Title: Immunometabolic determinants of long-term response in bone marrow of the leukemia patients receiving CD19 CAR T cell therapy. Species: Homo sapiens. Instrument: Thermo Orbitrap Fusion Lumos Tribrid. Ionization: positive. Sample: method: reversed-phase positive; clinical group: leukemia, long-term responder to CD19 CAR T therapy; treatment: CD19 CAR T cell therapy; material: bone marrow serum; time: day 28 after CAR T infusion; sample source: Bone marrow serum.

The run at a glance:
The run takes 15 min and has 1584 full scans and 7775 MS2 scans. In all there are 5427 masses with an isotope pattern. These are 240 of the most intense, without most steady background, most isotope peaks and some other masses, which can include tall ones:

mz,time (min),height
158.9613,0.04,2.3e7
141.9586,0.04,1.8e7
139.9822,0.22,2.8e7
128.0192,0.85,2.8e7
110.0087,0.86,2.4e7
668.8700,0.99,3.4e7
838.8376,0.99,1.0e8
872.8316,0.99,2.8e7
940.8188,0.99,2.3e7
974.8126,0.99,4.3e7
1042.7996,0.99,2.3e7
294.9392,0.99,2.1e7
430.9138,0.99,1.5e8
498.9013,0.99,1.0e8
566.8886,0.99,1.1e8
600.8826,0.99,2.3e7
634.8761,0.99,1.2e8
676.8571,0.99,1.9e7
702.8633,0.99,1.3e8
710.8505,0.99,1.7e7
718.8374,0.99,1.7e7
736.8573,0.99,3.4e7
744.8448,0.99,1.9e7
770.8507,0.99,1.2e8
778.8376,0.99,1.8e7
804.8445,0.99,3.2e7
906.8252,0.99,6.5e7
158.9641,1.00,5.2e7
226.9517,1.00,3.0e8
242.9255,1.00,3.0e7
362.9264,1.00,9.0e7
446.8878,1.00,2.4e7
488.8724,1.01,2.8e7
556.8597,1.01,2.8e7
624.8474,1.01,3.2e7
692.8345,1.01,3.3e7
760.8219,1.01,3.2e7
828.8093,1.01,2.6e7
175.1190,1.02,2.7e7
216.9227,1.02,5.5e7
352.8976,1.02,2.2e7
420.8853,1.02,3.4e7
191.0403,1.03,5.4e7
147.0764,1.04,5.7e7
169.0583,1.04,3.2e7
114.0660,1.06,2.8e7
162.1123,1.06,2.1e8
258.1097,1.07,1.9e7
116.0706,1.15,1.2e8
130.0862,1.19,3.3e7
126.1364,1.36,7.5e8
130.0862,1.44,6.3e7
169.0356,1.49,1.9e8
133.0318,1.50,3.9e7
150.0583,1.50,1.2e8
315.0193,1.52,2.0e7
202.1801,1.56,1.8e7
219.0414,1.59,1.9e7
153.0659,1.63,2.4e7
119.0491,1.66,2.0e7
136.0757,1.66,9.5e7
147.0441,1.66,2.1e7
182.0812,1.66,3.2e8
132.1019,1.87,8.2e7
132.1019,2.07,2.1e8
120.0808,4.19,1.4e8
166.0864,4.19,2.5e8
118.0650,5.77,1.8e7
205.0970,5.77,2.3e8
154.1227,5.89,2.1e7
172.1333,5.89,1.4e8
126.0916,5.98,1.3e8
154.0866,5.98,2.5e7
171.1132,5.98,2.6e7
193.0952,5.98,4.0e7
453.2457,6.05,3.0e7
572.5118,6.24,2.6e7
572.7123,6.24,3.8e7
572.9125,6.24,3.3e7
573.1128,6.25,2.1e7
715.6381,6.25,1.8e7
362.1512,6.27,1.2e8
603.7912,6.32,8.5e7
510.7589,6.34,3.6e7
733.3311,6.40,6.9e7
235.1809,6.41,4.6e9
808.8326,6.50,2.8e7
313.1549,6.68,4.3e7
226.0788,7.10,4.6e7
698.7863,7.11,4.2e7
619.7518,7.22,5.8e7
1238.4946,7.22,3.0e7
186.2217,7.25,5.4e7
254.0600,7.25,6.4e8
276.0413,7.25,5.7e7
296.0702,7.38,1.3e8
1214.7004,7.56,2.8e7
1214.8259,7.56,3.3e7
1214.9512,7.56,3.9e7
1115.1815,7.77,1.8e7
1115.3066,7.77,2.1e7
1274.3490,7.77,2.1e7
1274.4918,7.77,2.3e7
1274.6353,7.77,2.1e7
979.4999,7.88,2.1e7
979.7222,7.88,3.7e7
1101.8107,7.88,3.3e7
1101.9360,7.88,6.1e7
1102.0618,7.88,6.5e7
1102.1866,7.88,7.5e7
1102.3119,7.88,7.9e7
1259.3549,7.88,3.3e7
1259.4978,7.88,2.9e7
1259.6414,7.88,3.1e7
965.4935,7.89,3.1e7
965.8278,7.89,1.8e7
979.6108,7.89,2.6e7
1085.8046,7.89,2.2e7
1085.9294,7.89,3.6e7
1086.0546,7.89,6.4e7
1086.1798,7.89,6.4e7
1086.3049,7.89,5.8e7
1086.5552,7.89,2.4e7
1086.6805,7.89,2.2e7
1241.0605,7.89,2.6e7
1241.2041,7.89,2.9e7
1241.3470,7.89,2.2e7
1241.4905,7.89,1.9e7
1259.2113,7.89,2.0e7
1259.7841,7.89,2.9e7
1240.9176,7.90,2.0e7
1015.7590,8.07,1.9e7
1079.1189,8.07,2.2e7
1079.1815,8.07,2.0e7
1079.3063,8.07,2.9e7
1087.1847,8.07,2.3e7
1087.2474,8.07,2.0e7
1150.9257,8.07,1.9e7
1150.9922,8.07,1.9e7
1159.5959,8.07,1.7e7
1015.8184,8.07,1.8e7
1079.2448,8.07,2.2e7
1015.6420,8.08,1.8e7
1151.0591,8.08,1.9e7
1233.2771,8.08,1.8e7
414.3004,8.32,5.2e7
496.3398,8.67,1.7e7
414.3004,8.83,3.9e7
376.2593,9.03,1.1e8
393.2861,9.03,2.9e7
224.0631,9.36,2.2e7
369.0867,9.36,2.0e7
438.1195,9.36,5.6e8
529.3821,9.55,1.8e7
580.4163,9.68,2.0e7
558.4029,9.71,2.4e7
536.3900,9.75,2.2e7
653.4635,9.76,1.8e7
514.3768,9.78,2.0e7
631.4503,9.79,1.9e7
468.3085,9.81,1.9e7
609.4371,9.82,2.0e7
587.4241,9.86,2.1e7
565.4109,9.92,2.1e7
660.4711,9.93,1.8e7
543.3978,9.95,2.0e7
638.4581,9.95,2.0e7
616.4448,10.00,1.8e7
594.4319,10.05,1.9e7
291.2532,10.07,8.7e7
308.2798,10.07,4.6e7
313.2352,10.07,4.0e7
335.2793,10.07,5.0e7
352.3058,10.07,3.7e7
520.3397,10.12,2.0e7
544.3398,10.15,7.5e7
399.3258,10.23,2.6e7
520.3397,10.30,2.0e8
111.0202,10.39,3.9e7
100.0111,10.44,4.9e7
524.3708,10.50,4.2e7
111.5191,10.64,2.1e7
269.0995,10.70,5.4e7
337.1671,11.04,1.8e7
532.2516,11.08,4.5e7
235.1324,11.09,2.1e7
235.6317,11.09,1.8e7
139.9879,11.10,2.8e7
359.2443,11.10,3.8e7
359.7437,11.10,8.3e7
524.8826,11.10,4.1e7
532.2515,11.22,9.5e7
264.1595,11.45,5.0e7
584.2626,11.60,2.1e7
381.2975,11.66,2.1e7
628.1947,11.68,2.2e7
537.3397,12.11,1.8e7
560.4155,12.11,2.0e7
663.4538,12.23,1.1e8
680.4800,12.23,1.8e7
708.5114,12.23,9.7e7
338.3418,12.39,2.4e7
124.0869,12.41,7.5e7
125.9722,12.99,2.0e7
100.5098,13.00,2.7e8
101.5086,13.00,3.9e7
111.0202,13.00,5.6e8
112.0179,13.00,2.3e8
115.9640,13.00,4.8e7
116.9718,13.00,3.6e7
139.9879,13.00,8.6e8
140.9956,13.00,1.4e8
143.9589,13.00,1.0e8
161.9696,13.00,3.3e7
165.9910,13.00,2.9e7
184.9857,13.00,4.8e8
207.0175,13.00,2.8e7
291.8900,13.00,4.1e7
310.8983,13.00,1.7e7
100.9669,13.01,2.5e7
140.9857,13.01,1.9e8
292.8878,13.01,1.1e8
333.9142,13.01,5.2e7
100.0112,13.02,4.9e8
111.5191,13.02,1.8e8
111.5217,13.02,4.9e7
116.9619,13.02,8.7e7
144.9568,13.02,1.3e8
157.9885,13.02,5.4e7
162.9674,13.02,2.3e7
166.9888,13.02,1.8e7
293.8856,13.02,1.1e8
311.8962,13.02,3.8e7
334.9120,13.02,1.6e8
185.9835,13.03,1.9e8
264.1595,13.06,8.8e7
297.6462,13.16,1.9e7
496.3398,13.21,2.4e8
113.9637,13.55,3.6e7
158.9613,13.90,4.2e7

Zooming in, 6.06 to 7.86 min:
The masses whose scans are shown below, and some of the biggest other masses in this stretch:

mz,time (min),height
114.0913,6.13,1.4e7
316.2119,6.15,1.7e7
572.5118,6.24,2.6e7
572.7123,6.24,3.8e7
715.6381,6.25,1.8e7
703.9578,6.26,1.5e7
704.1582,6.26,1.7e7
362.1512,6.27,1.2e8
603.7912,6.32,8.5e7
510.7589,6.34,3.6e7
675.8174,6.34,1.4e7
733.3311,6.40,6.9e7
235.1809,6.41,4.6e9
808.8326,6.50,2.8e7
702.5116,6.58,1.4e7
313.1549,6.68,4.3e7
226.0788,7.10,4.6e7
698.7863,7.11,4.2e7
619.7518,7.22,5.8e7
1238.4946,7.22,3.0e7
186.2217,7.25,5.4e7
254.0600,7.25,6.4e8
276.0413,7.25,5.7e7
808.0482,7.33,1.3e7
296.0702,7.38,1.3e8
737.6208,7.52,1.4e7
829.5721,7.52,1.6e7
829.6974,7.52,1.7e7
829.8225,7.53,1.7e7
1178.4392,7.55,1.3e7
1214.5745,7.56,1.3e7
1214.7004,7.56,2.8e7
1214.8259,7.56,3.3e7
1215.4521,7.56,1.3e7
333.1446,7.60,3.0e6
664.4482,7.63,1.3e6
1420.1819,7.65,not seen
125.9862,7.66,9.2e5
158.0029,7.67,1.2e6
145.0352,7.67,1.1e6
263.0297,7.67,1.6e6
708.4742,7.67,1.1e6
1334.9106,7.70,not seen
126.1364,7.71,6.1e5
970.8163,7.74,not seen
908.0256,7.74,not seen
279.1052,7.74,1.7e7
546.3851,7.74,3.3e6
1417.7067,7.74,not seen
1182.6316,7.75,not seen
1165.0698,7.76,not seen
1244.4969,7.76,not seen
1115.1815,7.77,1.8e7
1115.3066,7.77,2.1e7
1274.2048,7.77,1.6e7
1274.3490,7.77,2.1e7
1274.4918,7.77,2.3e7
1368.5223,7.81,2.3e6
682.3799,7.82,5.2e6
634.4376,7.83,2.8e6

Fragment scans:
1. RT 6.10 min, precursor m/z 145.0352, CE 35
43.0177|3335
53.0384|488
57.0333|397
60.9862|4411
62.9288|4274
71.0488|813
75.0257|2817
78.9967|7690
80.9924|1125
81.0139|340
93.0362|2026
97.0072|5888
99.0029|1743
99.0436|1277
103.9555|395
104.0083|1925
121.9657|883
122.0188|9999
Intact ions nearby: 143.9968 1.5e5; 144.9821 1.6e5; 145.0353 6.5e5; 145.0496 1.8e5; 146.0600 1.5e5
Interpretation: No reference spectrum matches. Formula: undetermined. By mass alone: 99.0436 C5H7O2+, 71.0488 C4H7O+, 43.0177 C2H3O+.

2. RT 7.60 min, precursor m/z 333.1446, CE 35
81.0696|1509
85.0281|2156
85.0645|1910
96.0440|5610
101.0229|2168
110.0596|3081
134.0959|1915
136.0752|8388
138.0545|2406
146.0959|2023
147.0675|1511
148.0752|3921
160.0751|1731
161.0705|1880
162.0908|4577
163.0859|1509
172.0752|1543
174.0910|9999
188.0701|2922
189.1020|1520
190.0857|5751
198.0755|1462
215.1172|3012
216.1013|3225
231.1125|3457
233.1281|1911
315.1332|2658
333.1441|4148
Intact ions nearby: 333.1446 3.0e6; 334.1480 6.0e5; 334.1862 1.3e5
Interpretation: Ion C17H21N2O5+, likely [M+H]+ of C17H20N2O5; structure open. This scan alone may not settle the call. Estimated probability 0.81.
Assigned peaks: 333.1441: C17H21N2O5+ (precursor); 315.1332: C17H19N2O4+ (H2O lost); 233.1281: C13H17N2O2+; 231.1125: C13H15N2O2+; 216.1013: C13H14NO2+; 215.1172: C13H15N2O+; 198.0755: C9H12NO4+; 190.0857: C11H12NO2+; 189.1020: C11H13N2O+; 188.0701: C11H10NO2+; 174.0910: C11H12NO+; 172.0752: C11H10NO+; 163.0859: C9H11N2O+; 162.0908: C10H12NO+; 161.0705: C9H9N2O+; 160.0751: C10H10NO+; 148.0752: C9H10NO+; 147.0675: C9H9NO+•; 146.0959: C10H12N+; 138.0545: C7H8NO2+; 136.0752: C8H10NO+; 134.0959: C9H12N+; 110.0596: C6H8NO+; 101.0229: C4H5O3+; 96.0440: C5H6NO+; 85.0645: C5H9O+; 85.0281: C4H5O2+; 81.0696: C6H9+

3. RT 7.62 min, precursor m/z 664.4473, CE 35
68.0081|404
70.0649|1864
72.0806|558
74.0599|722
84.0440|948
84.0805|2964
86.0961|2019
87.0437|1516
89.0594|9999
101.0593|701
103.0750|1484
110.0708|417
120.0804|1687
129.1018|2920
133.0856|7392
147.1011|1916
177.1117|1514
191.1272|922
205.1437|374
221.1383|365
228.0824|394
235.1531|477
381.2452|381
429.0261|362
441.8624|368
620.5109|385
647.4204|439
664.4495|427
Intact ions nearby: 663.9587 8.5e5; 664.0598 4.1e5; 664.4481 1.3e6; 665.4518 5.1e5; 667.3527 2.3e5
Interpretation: Best ion formula, uncertain: C30H66NO14+. The call may need more than this one scan. Estimated probability 0.82.
Assigned peaks: 664.4495: C30H66NO14+ (precursor); 647.4204: C30H63O14+ (NH3 lost); 235.1531: C11H23O5+; 191.1272: C9H19O4+; 177.1117: C8H17O4+; 147.1011: C7H15O3+; 133.0856: C6H13O3+; 103.0750: C5H11O2+; 101.0593: C5H9O2+; 89.0594: C4H9O2+; 87.0437: C4H7O2+

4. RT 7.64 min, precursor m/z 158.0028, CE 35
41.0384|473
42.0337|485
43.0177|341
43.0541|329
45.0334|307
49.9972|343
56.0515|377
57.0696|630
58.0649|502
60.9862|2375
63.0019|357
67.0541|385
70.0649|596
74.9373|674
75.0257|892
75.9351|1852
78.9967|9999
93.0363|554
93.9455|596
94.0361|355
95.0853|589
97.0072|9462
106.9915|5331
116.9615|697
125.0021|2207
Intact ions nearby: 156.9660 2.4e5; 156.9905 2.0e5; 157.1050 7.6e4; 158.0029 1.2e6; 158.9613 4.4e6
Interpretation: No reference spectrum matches. Formula: undetermined.

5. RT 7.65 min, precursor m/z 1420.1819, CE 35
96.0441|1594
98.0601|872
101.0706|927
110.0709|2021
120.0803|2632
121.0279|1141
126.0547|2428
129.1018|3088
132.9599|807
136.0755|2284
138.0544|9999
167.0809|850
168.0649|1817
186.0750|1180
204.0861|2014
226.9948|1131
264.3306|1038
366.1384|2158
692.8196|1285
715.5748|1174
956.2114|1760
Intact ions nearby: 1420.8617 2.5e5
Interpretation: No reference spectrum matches. Formula: undetermined. By mass alone: 168.0649 C8H10NO3+, 167.0809 C8H11N2O2+, 138.0544 C7H8NO2+, 136.0755 C8H10NO+, 129.1018 C6H13N2O+, 126.0547 C6H8NO2+, 120.0803 C8H10N+, 110.0709 C5H8N3+, 101.0706 C4H9N2O+, 98.0601 C5H8NO+, 96.0441 C5H6NO+. Often a marker: 136.0755 (tyrosine immonium), 120.0803 (phenylalanine immonium), 110.0709 (histidine immonium); isomers are possible.

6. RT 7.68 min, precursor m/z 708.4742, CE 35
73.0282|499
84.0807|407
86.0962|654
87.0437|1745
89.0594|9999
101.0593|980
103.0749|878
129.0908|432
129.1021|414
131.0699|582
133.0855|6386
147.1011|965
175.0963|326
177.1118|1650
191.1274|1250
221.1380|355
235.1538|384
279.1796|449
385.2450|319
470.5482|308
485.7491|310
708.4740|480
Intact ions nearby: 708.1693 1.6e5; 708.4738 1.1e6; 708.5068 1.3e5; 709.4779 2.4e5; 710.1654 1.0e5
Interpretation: Ion C32H70NO15+, likely [M+NH4]+ of C32H66O15; structure open. Estimated probability 0.83. Class: Organooxygen compounds.
Assigned peaks: 708.4740: C32H70NO15+ (precursor); 279.1796: C13H27O6+; 191.1274: C9H19O4+; 177.1118: C8H17O4+; 147.1011: C7H15O3+; 133.0855: C6H13O3+; 131.0699: C6H11O3+; 129.0908: C7H13O2+; 103.0749: C5H11O2+; 101.0593: C5H9O2+; 89.0594: C4H9O2+; 87.0437: C4H7O2+; 73.0282: C3H5O2+

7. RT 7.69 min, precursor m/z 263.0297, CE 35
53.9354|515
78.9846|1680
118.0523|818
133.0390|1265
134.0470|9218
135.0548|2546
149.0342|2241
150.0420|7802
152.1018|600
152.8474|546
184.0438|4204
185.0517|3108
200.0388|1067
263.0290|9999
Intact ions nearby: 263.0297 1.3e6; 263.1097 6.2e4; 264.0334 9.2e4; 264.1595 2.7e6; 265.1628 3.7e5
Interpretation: [M+H]+ of C9H8F2N2O3S, probably 6-(difluoromethoxy)-2-methylsulfonyl-1H-benzimidazole, CS(=O)(=O)c1nc2ccc(OC(F)F)cc2[nH]1. Estimated probability 0.76. Class: Benzimidazoles.
Ranked candidates for C9H8F2N2O3S [M+H]+: 6-(difluoromethoxy)-2-methylsulfonyl-1H-benzimidazole, CS(=O)(=O)c1nc2ccc(OC(F)F)cc2[nH]1, p=0.76; something else, p=0.24
Assigned peaks: 263.0290: C9H9F2N2O3S+ (precursor); 200.0388: C8H6F2N2O2+•; 185.0517: C8H7F2N2O+ (piece *c1nc2ccc(OC(F)F)cc2[nH]1); 184.0438: C8H6F2N2O+•; 150.0420: C7H6N2O2+•; 149.0342: C7H5N2O2+; 135.0548: C7H7N2O+; 134.0470: C7H6N2O+•; 133.0390: C7H5N2O+; 78.9846: CH3O2S+

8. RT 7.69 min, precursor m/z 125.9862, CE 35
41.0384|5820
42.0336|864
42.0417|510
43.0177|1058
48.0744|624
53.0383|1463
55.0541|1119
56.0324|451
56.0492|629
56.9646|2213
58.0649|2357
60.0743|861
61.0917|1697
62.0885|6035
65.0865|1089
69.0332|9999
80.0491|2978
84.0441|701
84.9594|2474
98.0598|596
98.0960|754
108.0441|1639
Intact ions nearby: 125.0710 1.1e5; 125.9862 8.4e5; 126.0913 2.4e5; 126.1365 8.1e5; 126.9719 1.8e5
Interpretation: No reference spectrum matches. Formula: undetermined. The spectrum may be mixed.

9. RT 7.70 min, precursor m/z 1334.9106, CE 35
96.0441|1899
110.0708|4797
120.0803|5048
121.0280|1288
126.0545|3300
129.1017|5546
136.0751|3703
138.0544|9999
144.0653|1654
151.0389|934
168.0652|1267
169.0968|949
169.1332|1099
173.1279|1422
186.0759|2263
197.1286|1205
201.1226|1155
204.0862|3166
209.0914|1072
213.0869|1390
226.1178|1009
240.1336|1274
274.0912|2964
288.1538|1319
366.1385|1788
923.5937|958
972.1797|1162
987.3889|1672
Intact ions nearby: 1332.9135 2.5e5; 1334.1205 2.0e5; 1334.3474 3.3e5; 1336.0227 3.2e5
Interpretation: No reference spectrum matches. Formula: undetermined. By mass alone: 173.1279 C8H17N2O2+, 169.1332 C9H17N2O+, 169.0968 C8H13N2O2+, 168.0652 C8H10NO3+, 144.0653 C6H10NO3+, 138.0544 C7H8NO2+, 136.0751 C8H10NO+, 129.1017 C6H13N2O+, 126.0545 C6H8NO2+, 120.0803 C8H10N+, 110.0708 C5H8N3+, 96.0441 C5H6NO+. Often a marker: 136.0751 (tyrosine immonium), 120.0803 (phenylalanine immonium), 110.0708 (histidine immonium); isomers are possible.

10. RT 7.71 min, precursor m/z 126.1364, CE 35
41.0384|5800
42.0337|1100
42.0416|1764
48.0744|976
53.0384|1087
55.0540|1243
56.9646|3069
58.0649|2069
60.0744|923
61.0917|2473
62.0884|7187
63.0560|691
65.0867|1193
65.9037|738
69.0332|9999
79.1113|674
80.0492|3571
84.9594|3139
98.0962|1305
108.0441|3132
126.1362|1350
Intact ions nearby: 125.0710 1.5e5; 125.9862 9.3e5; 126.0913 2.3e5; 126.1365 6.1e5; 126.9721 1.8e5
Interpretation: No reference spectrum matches. Formula: undetermined. The spectrum may be mixed.

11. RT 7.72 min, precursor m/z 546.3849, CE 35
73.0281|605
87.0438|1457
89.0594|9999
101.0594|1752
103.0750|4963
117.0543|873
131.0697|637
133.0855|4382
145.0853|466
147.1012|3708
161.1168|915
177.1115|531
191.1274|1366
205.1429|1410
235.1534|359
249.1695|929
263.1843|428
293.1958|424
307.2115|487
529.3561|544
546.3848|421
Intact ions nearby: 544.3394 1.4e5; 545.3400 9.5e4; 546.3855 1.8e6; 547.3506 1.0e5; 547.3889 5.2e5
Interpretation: Best ion formula, uncertain: C25H56NO11+. Estimated probability 0.61. Class: Organooxygen compounds.
Ranked candidates for C25H52O11 [M+NH4]+: CCCCOCCOCCOCCOCCOCCOCCOCCOCCOCCOCCOC, p=0.24; something else, p=0.76
Assigned peaks: 546.3848: C25H56NO11+ (precursor); 529.3561: C25H53O11+ (NH3 lost); 293.1958: C14H29O6+; 263.1843: C13H27O5+; 249.1695: C12H25O5+; 205.1429: C10H21O4+; 191.1274: C9H19O4+; 177.1115: C8H17O4+; 161.1168: C8H17O3+; 147.1012: C7H15O3+; 145.0853: C7H13O3+; 133.0855: C6H13O3+; 131.0697: C6H11O3+; 117.0543: C5H9O3+; 103.0750: C5H11O2+; 101.0594: C5H9O2+; 89.0594: C4H9O2+; 87.0438: C4H7O2+; 73.0281: C3H5O2+

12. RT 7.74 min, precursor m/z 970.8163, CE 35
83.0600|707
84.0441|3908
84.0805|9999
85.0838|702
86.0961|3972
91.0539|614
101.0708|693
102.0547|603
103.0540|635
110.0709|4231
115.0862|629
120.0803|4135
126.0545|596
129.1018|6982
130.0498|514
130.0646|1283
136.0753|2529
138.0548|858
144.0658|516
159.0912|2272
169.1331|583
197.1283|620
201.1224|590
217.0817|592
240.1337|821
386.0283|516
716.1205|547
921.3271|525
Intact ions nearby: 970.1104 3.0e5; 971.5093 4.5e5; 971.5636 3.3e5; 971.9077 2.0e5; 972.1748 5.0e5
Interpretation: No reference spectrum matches. Formula: undetermined. By mass alone: 169.1331 C9H17N2O+, 159.0912 C10H11N2+, 138.0548 C7H8NO2+, 136.0753 C8H10NO+, 130.0646 C9H8N+, 130.0498 C5H8NO3+, 129.1018 C6H13N2O+, 126.0545 C6H8NO2+, 120.0803 C8H10N+, 115.0862 C5H11N2O+, 110.0709 C5H8N3+, 103.0540 C8H7+, 102.0547 C4H8NO2+, 101.0708 C4H9N2O+, 91.0539 C7H7+, 86.0961 C5H12N+, 84.0805 C5H10N+, 84.0441 C4H6NO+, 83.0600 C4H7N2+. Often a marker: 159.0912 (tryptophan immonium), 136.0753 (tyrosine immonium), 120.0803 (phenylalanine immonium); isomers are possible.

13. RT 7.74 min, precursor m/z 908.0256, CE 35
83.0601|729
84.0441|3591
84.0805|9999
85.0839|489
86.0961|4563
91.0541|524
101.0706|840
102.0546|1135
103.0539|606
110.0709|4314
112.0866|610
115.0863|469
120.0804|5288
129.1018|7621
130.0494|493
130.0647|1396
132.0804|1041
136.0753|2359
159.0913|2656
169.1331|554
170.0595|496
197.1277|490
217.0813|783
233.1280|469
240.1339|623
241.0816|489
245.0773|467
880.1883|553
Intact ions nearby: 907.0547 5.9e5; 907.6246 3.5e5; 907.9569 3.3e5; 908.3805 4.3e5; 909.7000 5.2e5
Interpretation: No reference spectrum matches. Formula: undetermined. By mass alone: 169.1331 C9H17N2O+, 159.0913 C10H11N2+, 136.0753 C8H10NO+, 132.0804 C9H10N+, 130.0647 C9H8N+, 129.1018 C6H13N2O+, 120.0804 C8H10N+, 112.0866 C5H10N3+, 110.0709 C5H8N3+, 103.0539 C8H7+, 102.0546 C4H8NO2+, 101.0706 C4H9N2O+, 91.0541 C7H7+, 86.0961 C5H12N+, 84.0805 C5H10N+, 84.0441 C4H6NO+, 83.0601 C4H7N2+. Often a marker: 159.0913 (tryptophan immonium), 136.0753 (tyrosine immonium), 120.0804 (phenylalanine immonium); isomers are possible.

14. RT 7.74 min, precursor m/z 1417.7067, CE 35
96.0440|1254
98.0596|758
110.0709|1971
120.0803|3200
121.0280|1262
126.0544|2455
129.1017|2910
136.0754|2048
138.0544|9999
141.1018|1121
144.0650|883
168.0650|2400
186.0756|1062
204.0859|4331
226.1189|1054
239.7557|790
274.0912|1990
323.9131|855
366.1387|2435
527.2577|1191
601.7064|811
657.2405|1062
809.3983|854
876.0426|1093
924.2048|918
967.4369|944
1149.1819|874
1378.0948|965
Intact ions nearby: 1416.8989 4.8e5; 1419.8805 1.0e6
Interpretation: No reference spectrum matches. Formula: undetermined. By mass alone: 168.0650 C8H10NO3+, 144.0650 C6H10NO3+, 141.1018 C7H13N2O+, 138.0544 C7H8NO2+, 136.0754 C8H10NO+, 129.1017 C6H13N2O+, 126.0544 C6H8NO2+, 120.0803 C8H10N+, 110.0709 C5H8N3+, 98.0596 C5H8NO+, 96.0440 C5H6NO+. Often a marker: 136.0754 (tyrosine immonium), 120.0803 (phenylalanine immonium), 110.0709 (histidine immonium); isomers are possible.

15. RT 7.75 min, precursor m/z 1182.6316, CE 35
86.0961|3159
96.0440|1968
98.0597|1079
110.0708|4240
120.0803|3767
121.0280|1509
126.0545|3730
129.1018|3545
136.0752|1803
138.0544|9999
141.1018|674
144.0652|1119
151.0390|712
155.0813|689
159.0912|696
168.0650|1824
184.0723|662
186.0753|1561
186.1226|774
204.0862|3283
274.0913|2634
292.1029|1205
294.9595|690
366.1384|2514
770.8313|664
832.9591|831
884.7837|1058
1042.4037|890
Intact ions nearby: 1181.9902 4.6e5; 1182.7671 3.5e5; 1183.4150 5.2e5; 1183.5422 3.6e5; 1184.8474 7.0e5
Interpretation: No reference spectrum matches. Formula: undetermined. By mass alone: 168.0650 C8H10NO3+, 159.0912 C10H11N2+, 155.0813 C7H11N2O2+, 144.0652 C6H10NO3+, 141.1018 C7H13N2O+, 138.0544 C7H8NO2+, 136.0752 C8H10NO+, 129.1018 C6H13N2O+, 126.0545 C6H8NO2+, 120.0803 C8H10N+, 110.0708 C5H8N3+, 98.0597 C5H8NO+, 96.0440 C5H6NO+, 86.0961 C5H12N+. Often a marker: 136.0752 (tyrosine immonium), 120.0803 (phenylalanine immonium), 110.0708 (histidine immonium); isomers are possible.

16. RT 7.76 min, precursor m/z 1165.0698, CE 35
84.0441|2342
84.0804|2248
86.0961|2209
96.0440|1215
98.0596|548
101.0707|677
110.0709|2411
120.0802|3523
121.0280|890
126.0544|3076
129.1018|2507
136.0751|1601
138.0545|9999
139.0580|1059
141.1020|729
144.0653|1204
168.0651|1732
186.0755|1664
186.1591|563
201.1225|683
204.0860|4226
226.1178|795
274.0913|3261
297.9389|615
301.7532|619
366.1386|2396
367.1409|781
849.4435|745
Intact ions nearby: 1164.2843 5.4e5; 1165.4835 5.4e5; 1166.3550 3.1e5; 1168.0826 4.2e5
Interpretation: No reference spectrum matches. Formula: undetermined. By mass alone: 168.0651 C8H10NO3+, 144.0653 C6H10NO3+, 141.1020 C7H13N2O+, 138.0545 C7H8NO2+, 136.0751 C8H10NO+, 129.1018 C6H13N2O+, 126.0544 C6H8NO2+, 120.0802 C8H10N+, 110.0709 C5H8N3+, 101.0707 C4H9N2O+, 98.0596 C5H8NO+, 96.0440 C5H6NO+, 86.0961 C5H12N+, 84.0804 C5H10N+, 84.0441 C4H6NO+. Often a marker: 136.0751 (tyrosine immonium), 120.0802 (phenylalanine immonium), 110.0709 (histidine immonium); isomers are possible.

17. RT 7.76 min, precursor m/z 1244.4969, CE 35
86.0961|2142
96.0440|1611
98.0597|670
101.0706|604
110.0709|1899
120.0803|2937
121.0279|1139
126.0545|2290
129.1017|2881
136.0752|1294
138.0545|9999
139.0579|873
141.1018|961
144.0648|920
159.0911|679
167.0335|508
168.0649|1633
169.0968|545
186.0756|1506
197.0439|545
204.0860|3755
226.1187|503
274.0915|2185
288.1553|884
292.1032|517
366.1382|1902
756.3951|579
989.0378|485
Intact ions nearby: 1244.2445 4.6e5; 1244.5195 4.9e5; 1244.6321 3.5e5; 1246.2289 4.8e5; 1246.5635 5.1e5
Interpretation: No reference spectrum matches. Formula: undetermined. By mass alone: 169.0968 C8H13N2O2+, 168.0649 C8H10NO3+, 159.0911 C10H11N2+, 144.0648 C6H10NO3+, 141.1018 C7H13N2O+, 138.0545 C7H8NO2+, 136.0752 C8H10NO+, 129.1017 C6H13N2O+, 126.0545 C6H8NO2+, 120.0803 C8H10N+, 110.0709 C5H8N3+, 101.0706 C4H9N2O+, 98.0597 C5H8NO+, 96.0440 C5H6NO+, 86.0961 C5H12N+. Often a marker: 120.0803 (phenylalanine immonium), 110.0709 (histidine immonium), 86.0961 (leucine or isoleucine immonium); isomers are possible.

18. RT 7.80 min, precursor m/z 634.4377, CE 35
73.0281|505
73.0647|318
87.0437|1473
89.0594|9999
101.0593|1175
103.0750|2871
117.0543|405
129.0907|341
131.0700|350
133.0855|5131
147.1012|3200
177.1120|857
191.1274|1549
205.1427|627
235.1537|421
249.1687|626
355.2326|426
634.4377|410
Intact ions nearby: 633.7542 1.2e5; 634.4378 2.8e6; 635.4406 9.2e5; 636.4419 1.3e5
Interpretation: Ion C29H64NO13+, likely [M+NH4]+ of C29H60O13; structure open. Estimated probability 0.86. Class: Organooxygen compounds.
Ranked candidates for C29H60O13 [M+NH4]+: CCCCOCCOCCOCCOCCOCCOCCOCCOCCOCCOCCOCCOCCOC, p=0.13; something else, p=0.87
Assigned peaks: 634.4377: C29H64NO13+ (precursor); 249.1687: C12H25O5+; 235.1537: C11H23O5+; 205.1427: C10H21O4+; 191.1274: C9H19O4+; 177.1120: C8H17O4+; 147.1012: C7H15O3+; 133.0855: C6H13O3+; 117.0543: C5H9O3+; 103.0750: C5H11O2+; 101.0593: C5H9O2+; 89.0594: C4H9O2+; 87.0437: C4H7O2+; 73.0281: C3H5O2+

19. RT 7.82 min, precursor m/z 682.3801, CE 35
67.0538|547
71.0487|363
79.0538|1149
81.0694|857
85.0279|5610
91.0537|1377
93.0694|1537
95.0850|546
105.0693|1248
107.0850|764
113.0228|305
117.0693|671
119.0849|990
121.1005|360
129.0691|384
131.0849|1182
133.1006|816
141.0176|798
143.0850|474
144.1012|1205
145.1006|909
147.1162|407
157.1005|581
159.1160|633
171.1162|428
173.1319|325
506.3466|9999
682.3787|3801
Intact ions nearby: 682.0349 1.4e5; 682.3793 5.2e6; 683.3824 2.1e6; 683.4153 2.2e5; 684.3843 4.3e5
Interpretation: Ion C35H56NO12+, likely [M+H]+ of C35H55NO12; structure open. Estimated probability 0.71.
Assigned peaks: 682.3787: C35H56NO12+ (precursor); 506.3466: C29H48NO6+; 171.1162: C13H15+; 159.1160: C12H15+; 157.1005: C12H13+; 147.1162: C11H15+; 145.1006: C11H13+; 144.1012: C7H14NO2+; 143.0850: C11H11+; 141.0176: C6H5O4+; 133.1006: C10H13+; 131.0849: C10H11+; 119.0849: C9H11+; 117.0693: C9H9+; 107.0850: C8H11+; 105.0693: C8H9+; 95.0850: C7H11+; 93.0694: C7H9+; 91.0537: C7H7+; 85.0279: C4H5O2+; 81.0694: C6H9+; 79.0538: C6H7+; 67.0538: C5H7+

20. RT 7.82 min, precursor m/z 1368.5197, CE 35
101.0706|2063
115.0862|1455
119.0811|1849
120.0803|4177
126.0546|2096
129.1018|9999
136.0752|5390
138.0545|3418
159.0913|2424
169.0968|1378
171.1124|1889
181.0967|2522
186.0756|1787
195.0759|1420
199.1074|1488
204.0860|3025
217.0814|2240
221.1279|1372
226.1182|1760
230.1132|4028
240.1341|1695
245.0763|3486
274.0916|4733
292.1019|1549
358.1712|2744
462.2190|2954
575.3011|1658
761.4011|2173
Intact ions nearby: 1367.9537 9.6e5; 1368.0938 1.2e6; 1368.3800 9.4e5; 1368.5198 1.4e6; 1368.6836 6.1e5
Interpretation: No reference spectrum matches. Formula: undetermined. By mass alone: 171.1124 C8H15N2O2+, 169.0968 C8H13N2O2+, 159.0913 C10H11N2+, 138.0545 C7H8NO2+, 136.0752 C8H10NO+, 129.1018 C6H13N2O+, 126.0546 C6H8NO2+, 120.0803 C8H10N+, 119.0811 C4H11N2O2+, 115.0862 C5H11N2O+, 101.0706 C4H9N2O+. Often a marker: 159.0913 (tryptophan immonium), 136.0752 (tyrosine immonium), 120.0803 (phenylalanine immonium); isomers are possible. The spectrum may be mixed.

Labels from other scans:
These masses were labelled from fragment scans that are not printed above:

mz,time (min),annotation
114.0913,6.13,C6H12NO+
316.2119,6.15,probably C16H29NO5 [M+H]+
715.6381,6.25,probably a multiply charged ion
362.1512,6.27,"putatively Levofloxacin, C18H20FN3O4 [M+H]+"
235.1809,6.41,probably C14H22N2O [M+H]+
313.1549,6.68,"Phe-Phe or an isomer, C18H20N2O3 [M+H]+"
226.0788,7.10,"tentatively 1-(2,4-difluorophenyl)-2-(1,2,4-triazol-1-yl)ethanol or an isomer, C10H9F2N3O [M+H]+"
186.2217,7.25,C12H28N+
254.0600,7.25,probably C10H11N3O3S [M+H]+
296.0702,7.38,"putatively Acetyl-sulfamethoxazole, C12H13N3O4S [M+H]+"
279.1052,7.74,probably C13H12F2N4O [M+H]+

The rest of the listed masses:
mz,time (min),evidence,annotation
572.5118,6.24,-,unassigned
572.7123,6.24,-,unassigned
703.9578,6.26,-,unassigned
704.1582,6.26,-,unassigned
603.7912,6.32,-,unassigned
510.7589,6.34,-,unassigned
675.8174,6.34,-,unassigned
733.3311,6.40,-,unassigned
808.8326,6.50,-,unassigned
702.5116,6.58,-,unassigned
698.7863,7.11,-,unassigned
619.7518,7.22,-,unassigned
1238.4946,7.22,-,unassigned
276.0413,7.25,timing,probably [M+Na]+ of the molecule that gives 254.0600 (C10H11N3O3S)
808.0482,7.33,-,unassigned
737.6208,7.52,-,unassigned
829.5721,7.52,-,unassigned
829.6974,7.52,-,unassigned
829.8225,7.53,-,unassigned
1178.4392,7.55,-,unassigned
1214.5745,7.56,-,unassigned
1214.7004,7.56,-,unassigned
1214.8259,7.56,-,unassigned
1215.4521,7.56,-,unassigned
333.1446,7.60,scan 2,probably C17H20N2O5 [M+H]+
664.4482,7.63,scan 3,tentatively C30H66NO14+
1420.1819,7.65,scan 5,unassigned
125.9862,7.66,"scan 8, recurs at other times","unassigned (perhaps background, or a peak's tail)"
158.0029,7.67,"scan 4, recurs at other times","unassigned (perhaps background, or a peak's tail)"
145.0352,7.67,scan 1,unassigned
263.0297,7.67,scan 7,"likely 6-(difluoromethoxy)-2-methylsulfonyl-1H-benzimidazole, C9H8F2N2O3S [M+H]+"
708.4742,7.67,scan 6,probably C32H66O15 [M+NH4]+
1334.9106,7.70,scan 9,unassigned
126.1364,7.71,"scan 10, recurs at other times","unassigned (perhaps background, or a peak's tail)"
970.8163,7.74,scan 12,unassigned
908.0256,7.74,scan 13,unassigned
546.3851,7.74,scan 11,tentatively C25H56NO11+
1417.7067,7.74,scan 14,unassigned
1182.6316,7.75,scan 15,unassigned
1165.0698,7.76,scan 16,unassigned
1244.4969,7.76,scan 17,unassigned
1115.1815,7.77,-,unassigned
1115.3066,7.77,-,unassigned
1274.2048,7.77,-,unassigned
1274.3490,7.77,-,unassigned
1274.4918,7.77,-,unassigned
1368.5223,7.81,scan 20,unassigned
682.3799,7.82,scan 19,probably C35H55NO12 [M+H]+
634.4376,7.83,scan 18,probably C29H60O13 [M+NH4]+

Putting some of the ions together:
- At 7.25 min, 2 masses probably come from one molecule, C10H11N3O3S: 254.0600 [M+H]+ and 276.0413 [M+Na]+.